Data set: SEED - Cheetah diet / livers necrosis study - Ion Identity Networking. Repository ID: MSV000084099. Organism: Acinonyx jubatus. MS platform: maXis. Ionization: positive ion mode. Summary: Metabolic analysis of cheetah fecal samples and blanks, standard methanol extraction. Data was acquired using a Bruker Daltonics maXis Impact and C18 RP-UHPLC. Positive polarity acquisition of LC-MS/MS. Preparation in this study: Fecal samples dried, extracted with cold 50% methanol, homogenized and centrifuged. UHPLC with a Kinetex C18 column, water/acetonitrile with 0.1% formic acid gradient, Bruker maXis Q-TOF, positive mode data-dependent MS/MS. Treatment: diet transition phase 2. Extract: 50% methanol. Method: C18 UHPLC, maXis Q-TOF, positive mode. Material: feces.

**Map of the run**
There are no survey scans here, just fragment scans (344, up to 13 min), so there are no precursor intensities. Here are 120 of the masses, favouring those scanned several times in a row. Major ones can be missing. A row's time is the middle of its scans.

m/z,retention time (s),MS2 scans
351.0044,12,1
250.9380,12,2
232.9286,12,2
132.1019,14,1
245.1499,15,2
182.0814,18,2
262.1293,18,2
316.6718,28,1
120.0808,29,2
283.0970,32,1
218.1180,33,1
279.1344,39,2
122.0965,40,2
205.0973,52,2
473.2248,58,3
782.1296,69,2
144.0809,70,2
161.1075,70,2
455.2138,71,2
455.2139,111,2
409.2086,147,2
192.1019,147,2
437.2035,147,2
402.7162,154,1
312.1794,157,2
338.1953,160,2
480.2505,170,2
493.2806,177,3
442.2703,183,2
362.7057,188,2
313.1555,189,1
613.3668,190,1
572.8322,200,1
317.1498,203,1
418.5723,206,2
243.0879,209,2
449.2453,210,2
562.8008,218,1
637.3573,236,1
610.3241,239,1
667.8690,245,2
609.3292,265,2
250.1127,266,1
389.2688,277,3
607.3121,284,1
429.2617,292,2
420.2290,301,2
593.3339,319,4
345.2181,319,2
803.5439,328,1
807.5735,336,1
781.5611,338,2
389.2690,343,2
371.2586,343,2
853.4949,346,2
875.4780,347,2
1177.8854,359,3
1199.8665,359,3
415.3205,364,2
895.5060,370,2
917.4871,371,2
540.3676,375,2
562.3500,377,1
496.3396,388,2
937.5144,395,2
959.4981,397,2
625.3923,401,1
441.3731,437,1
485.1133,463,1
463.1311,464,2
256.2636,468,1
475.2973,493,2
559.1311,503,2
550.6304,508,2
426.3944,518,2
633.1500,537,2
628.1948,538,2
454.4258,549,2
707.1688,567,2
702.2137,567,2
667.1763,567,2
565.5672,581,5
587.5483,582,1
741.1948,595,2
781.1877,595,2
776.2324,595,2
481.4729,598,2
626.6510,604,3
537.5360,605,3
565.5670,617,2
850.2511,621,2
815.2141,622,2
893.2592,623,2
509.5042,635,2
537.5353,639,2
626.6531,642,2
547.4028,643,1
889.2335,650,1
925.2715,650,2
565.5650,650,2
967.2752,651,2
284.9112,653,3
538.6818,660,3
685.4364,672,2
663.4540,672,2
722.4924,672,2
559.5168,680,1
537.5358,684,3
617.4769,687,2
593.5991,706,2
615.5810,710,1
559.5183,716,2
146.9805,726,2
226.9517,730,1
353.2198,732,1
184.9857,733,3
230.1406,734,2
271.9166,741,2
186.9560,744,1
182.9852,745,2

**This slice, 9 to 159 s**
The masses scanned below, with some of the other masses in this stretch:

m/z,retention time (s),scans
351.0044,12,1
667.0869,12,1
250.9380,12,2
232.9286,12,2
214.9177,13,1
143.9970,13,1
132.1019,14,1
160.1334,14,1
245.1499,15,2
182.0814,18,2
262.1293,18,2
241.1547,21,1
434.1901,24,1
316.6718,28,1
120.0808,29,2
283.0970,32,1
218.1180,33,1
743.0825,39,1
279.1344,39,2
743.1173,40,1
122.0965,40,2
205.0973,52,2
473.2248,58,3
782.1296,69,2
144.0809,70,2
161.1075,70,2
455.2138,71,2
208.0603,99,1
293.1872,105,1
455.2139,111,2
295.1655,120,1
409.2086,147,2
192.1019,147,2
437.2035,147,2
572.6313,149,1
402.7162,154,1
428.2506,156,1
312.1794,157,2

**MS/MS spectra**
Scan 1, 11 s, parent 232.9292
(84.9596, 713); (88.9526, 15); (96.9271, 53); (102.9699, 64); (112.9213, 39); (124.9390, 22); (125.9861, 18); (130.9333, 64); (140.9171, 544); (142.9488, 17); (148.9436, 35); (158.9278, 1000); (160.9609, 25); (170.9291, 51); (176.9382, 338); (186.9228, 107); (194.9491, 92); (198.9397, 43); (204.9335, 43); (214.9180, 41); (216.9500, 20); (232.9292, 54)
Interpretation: Likely inorganic or metal-containing ion.

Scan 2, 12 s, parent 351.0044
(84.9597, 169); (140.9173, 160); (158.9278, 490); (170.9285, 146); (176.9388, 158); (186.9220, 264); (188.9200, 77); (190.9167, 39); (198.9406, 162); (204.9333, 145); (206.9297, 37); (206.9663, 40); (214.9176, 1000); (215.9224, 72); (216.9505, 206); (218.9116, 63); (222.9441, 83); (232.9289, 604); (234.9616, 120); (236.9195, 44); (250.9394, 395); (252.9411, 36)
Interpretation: Likely inorganic or metal-containing ion.

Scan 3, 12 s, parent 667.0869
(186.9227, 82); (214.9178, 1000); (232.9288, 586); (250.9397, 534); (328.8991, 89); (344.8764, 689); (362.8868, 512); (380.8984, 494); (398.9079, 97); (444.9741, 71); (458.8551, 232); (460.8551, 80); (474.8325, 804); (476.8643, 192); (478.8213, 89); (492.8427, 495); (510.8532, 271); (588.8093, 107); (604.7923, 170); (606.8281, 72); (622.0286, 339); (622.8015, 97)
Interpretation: Likely inorganic or metal-containing ion.

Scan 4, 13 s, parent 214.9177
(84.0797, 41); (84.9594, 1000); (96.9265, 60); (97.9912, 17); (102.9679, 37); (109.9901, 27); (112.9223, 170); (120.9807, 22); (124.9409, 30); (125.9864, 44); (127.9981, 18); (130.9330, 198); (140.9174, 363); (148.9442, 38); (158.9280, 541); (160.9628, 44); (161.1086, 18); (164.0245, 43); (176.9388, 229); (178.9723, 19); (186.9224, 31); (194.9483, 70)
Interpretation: Likely inorganic or metal-containing ion.

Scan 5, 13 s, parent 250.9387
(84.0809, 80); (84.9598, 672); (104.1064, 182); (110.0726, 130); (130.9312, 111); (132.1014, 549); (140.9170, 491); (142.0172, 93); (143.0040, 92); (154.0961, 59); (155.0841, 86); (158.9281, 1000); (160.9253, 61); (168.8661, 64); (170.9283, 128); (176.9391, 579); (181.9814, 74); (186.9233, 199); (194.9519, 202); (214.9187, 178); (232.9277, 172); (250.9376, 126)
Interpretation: Likely inorganic or metal-containing ion.

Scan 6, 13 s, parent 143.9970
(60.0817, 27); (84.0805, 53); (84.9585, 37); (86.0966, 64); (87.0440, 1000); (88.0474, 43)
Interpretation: No formula scored well. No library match.

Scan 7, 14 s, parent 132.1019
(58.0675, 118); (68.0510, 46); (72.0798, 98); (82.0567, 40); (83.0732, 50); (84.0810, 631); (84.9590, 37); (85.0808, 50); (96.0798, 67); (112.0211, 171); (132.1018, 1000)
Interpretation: C6H14NO2+; most likely C6H13NO2 as [M+H]+. No structure assigned. This scan alone may not settle the call.
Assigned peaks: 132.1018 precursor; 96.0798 C6H10N+ (loss of 2 H2O); 84.0810 C5H10N+ (loss of CH4O2); 72.0798 C4H10N+ (loss of C2H4O2)

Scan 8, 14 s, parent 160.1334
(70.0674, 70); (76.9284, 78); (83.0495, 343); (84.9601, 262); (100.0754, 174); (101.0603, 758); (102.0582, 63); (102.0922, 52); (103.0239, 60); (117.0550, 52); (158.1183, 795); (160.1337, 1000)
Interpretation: Composition C8H18NO2+; not identified further.
Assigned peaks: 160.1337 precursor; 102.0922 C5H12NO+ (loss of C3H6O); 101.0603 C5H9O2+ (loss of C3H9N); 100.0754 C5H10NO+ (loss of C3H8O); 83.0495 C5H7O+

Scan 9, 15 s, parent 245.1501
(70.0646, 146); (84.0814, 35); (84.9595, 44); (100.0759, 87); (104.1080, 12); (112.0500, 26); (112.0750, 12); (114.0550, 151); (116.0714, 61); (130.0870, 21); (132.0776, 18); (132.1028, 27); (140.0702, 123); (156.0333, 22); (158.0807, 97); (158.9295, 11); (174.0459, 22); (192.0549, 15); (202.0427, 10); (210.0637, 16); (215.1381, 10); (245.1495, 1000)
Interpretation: C11H21N2O4+; most likely C11H21N2O4 as [M]+. No structure assigned. Class: Carboxylic acids and derivatives.
Chance of each structure for C11H21N2O4 [M]+: 18% C[N+](C)(C)C(CO)C(=O)N1CCCC1C(=O)O (in silico); 82% none of these
Assigned peaks: 245.1495 precursor; 215.1381 C10H19N2O3+ (loss of CH2O); 158.0807 C7H12NO3+ (loss of C4H9NO); 140.0702 C7H10NO2+ (loss of C4H11NO2); 132.1028 C6H14NO2+ (loss of C5H7NO2); 130.0870 C6H12NO2+ (loss of C5H9NO2); 116.0714 C5H10NO2+ (loss of C6H11NO2); 114.0550 C5H8NO2+ (loss of C6H13NO2); 112.0750 C6H10NO+ (loss of C5H11NO3); 100.0759 C5H10NO+ (loss of C6H11NO3); 84.0814 C5H10N+ (loss of C6H11NO4); 70.0646 C4H8N+ (loss of C7H13NO4)

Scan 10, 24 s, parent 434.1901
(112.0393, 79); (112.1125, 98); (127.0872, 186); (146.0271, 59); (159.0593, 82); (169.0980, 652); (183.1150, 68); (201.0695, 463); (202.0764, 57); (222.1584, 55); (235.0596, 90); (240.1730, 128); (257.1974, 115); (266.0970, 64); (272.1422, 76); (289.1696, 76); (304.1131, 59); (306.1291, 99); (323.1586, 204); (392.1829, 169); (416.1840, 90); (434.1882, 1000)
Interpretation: C17H32N5O4S2+; most likely C17H31N5O4S2 as [M+H]+. No structure assigned. Class: Carboxylic acids and derivatives.
Assigned peaks: 434.1882 precursor; 289.1696 C12H25N4O2S+ (loss of C5H7NO2S); 272.1422 C12H22N3O2S+ (loss of C5H10N2O2S); 257.1974 C12H25N4O2+ (loss of C5H7NO2S2); 235.0596 C10H9N3O4+•; 202.0764 C6H12N5OS+; 169.0980 C8H13N2O2+; 159.0593 C6H11N2OS+; 146.0271 C5H8NO2S+; 127.0872 C6H11N2O+; 112.1125 C7H14N+; 112.0393 C5H6NO2+

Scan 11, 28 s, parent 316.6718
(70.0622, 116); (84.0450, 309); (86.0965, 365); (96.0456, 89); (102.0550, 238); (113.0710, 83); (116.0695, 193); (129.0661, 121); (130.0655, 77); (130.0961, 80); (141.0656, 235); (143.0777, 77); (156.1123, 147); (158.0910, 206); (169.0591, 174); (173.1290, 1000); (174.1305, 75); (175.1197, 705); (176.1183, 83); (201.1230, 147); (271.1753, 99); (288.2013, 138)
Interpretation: By mass alone: 113.0710 C5H9N2O+, 102.0550 C4H8NO2+, 86.0965 C5H12N+, 84.0450 C4H6NO+. Commonly read as 86.0965 (leucine or isoleucine immonium), 84.0450 (glutamate or glutamine fragment), though other structures fit. No formula scored well. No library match.

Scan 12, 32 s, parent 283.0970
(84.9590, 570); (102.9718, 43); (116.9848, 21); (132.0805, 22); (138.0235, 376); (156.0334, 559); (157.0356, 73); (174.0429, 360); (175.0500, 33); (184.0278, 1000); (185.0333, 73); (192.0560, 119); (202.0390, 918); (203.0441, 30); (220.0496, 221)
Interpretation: Likely calcium adduct ion: CaC11H19N2O4+.

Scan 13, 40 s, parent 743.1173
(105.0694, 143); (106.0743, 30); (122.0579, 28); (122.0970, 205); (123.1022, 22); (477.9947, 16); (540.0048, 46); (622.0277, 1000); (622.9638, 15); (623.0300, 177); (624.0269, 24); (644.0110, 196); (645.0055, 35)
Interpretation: By mass alone: 122.0970 C8H12N+, 105.0694 C8H9+. No formula scored well. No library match.

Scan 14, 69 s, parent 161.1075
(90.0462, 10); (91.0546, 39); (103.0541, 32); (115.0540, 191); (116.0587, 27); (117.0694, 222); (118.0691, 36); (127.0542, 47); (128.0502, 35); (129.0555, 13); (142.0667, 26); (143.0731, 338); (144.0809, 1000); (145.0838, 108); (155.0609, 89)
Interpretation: Likely Tryptamine, NCCc1c[nH]c2ccccc12 (C10H12N2, [M+H]+).
Chance of each structure for C10H12N2 [M+H]+: 83% Tryptamine, NCCc1c[nH]c2ccccc12; 17% none of these
Assigned peaks: 144.0809 C10H10N+ (loss of NH3); 143.0731 C10H9N+•; 117.0694 C9H9+ (loss of CH4N2); 115.0540 C9H7+ (loss of CH6N2)

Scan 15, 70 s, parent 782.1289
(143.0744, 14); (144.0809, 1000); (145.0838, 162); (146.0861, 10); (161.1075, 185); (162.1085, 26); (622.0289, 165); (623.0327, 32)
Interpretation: By mass alone: 161.1075 C10H13N2+, 144.0809 C10H10N+. No formula scored well. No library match.

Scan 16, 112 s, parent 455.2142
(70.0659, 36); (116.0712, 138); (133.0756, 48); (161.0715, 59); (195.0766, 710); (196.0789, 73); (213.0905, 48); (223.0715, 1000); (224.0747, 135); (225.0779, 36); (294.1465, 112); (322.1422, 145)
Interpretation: By mass alone: 116.0712 C5H10NO2+. Candidate ion formulas, none certain: C20H31N4O8+ 0.19. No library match.

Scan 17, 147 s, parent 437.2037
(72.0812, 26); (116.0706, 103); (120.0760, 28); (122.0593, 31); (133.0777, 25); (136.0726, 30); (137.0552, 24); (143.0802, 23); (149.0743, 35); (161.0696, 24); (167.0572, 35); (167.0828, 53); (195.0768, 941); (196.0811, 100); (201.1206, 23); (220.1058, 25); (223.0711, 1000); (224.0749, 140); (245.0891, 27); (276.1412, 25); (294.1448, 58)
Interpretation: Best ion formula, uncertain: C20H29N4O7+.
Assigned peaks: 294.1448 C14H20N3O4+ (loss of C6H9NO3); 223.0711 C10H11N2O4+; 195.0768 C9H11N2O3+; 116.0706 C5H10NO2+

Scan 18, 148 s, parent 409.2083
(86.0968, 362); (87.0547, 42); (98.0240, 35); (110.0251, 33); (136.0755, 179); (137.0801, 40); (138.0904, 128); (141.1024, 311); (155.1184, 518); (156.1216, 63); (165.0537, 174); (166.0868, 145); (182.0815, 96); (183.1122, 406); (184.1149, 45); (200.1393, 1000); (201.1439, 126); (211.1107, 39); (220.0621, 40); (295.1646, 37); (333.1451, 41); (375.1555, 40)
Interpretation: [M+H]+ of C19H28N4O6; a weak lead is Asn-Leu-Tyr, CC(C)CC(NC(=O)C(N)CC(N)=O)C(=O)NC(Cc1ccc(O)cc1)C(=O)O or something close to it. Class: Polypeptides.
Chance of each structure for C19H28N4O6 [M+H]+: 42% Asn-Leu-Tyr, CC(C)CC(NC(=O)C(N)CC(N)=O)C(=O)NC(Cc1ccc(O)cc1)C(=O)O; 10% Asn-Ile-Tyr, CCC(C)C(NC(=O)C(N)CC(N)=O)C(=O)NC(Cc1ccc(O)cc1)C(=O)O; 48% none of these
Assigned peaks: 333.1451 C17H21N2O5+ (loss of C2H8N2O); 200.1393 C9H18N3O2+; 183.1122 C9H15N2O2+; 182.0815 C9H12NO3+; 166.0868 C9H12NO2+; 165.0537 C9H9O3+; 155.1184 C8H15N2O+; 141.1024 C7H13N2O+; 136.0755 C8H10NO+; 87.0547 C3H7N2O+; 86.0968 C5H12N+

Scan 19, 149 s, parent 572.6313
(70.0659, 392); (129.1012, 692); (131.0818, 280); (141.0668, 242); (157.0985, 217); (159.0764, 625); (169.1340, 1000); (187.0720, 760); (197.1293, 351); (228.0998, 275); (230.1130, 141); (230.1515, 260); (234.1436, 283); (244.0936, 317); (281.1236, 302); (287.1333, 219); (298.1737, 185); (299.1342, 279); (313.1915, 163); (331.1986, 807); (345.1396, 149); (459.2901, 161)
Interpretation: By mass alone: 169.1340 C9H17N2O+, 159.0764 C6H11N2O3+, 131.0818 C5H11N2O2+. No formula scored well. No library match.

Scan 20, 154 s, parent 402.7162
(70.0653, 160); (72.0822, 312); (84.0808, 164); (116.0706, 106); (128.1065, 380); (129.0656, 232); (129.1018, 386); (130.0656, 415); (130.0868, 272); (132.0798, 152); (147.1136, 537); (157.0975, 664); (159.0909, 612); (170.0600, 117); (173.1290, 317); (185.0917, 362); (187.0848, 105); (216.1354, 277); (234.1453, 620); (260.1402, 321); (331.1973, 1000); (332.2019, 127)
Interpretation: By mass alone: 157.0975 C7H13N2O2+, 130.0868 C6H12NO2+, 130.0656 C9H8N+, 129.0656 C5H9N2O2+, 116.0706 C5H10NO2+, 84.0808 C5H10N+, 70.0653 C4H8N+. Commonly read as 130.0656 (indole methylene), 84.0808 (lysine or pipecolate immonium), 70.0653 (proline immonium), though other structures fit. No formula scored well. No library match.

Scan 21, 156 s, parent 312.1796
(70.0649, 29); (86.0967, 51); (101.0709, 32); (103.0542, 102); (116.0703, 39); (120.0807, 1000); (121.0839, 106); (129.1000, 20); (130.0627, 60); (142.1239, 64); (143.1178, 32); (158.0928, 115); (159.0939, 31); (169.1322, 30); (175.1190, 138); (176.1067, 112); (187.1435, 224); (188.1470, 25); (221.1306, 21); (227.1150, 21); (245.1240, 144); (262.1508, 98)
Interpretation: By mass alone: 120.0807 C8H10N+, 103.0542 C8H7+, 86.0967 C5H12N+. Commonly read as 120.0807 (phenylalanine immonium), though other structures fit. No formula scored well. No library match.

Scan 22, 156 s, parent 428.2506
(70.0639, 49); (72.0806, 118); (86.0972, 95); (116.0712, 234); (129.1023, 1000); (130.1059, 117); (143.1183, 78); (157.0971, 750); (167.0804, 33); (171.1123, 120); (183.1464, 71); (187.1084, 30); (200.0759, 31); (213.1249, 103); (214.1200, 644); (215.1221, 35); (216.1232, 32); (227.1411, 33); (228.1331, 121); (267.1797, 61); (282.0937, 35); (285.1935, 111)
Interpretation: [M+H]+ of C19H33N5O6; a weak lead is CC(C)C(NC(=O)CN)C(=O)NCC(=O)NC(C(=O)N1CCCC1C(=O)O)C(C)C or something close to it.
Assigned peaks: 267.1797 C12H27O6+ (loss of C7H7N5); 171.1123 C8H15N2O2+; 157.0971 C7H13N2O2+; 143.1183 C7H15N2O+; 129.1023 C6H13N2O+; 116.0712 C5H10NO2+; 86.0972 C5H12N+; 72.0806 C4H10N+

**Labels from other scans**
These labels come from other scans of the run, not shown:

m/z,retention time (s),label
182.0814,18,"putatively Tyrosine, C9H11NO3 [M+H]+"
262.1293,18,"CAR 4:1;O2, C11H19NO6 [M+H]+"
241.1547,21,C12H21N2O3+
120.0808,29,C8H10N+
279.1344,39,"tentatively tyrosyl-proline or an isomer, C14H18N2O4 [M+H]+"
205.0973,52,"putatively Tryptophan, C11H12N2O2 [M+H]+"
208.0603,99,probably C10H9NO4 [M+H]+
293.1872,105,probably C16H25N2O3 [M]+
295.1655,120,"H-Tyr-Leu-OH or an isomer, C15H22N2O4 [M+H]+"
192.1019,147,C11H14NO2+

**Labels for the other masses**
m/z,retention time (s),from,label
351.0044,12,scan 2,probably an inorganic or metal-containing ion
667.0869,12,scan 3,probably an inorganic or metal-containing ion
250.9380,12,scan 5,probably an inorganic or metal-containing ion
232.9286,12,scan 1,probably an inorganic or metal-containing ion
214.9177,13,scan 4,probably an inorganic or metal-containing ion
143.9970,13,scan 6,no label
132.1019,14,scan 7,probably C6H13NO2 [M+H]+
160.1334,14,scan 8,C8H18NO2+
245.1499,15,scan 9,probably C11H21N2O4 [M]+
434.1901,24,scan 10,probably C17H31N5O4S2 [M+H]+
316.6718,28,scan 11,no label
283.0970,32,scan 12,probably a calcium adduct ion
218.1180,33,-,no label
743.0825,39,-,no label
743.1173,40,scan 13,no label
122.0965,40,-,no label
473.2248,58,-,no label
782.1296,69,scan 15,no label
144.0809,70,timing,probably [M+H-NH3]+ of the molecule that gives 161.1075 (likely Tryptamine)
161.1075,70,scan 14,"likely Tryptamine, C10H12N2 [M+H]+"
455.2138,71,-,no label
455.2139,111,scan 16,no label
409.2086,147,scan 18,"tentatively Asn-Leu-Tyr or an isomer, C19H28N4O6 [M+H]+"
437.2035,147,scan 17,tentatively C20H29N4O7+
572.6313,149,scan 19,no label
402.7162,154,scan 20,no label
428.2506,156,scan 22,"tentatively CC(C)C(NC(=O)CN)C(=O)NCC(=O)NC(C(=O)N1CCCC1C(=O)O)C(C)C or an isomer, C19H33N5O6 [M+H]+"
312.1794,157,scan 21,no label

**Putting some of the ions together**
- At 70 s, 2 masses probably come from one molecule, likely Tryptamine (C10H12N2): 161.1075 [M+H]+ and 144.0809 [M+H-NH3]+.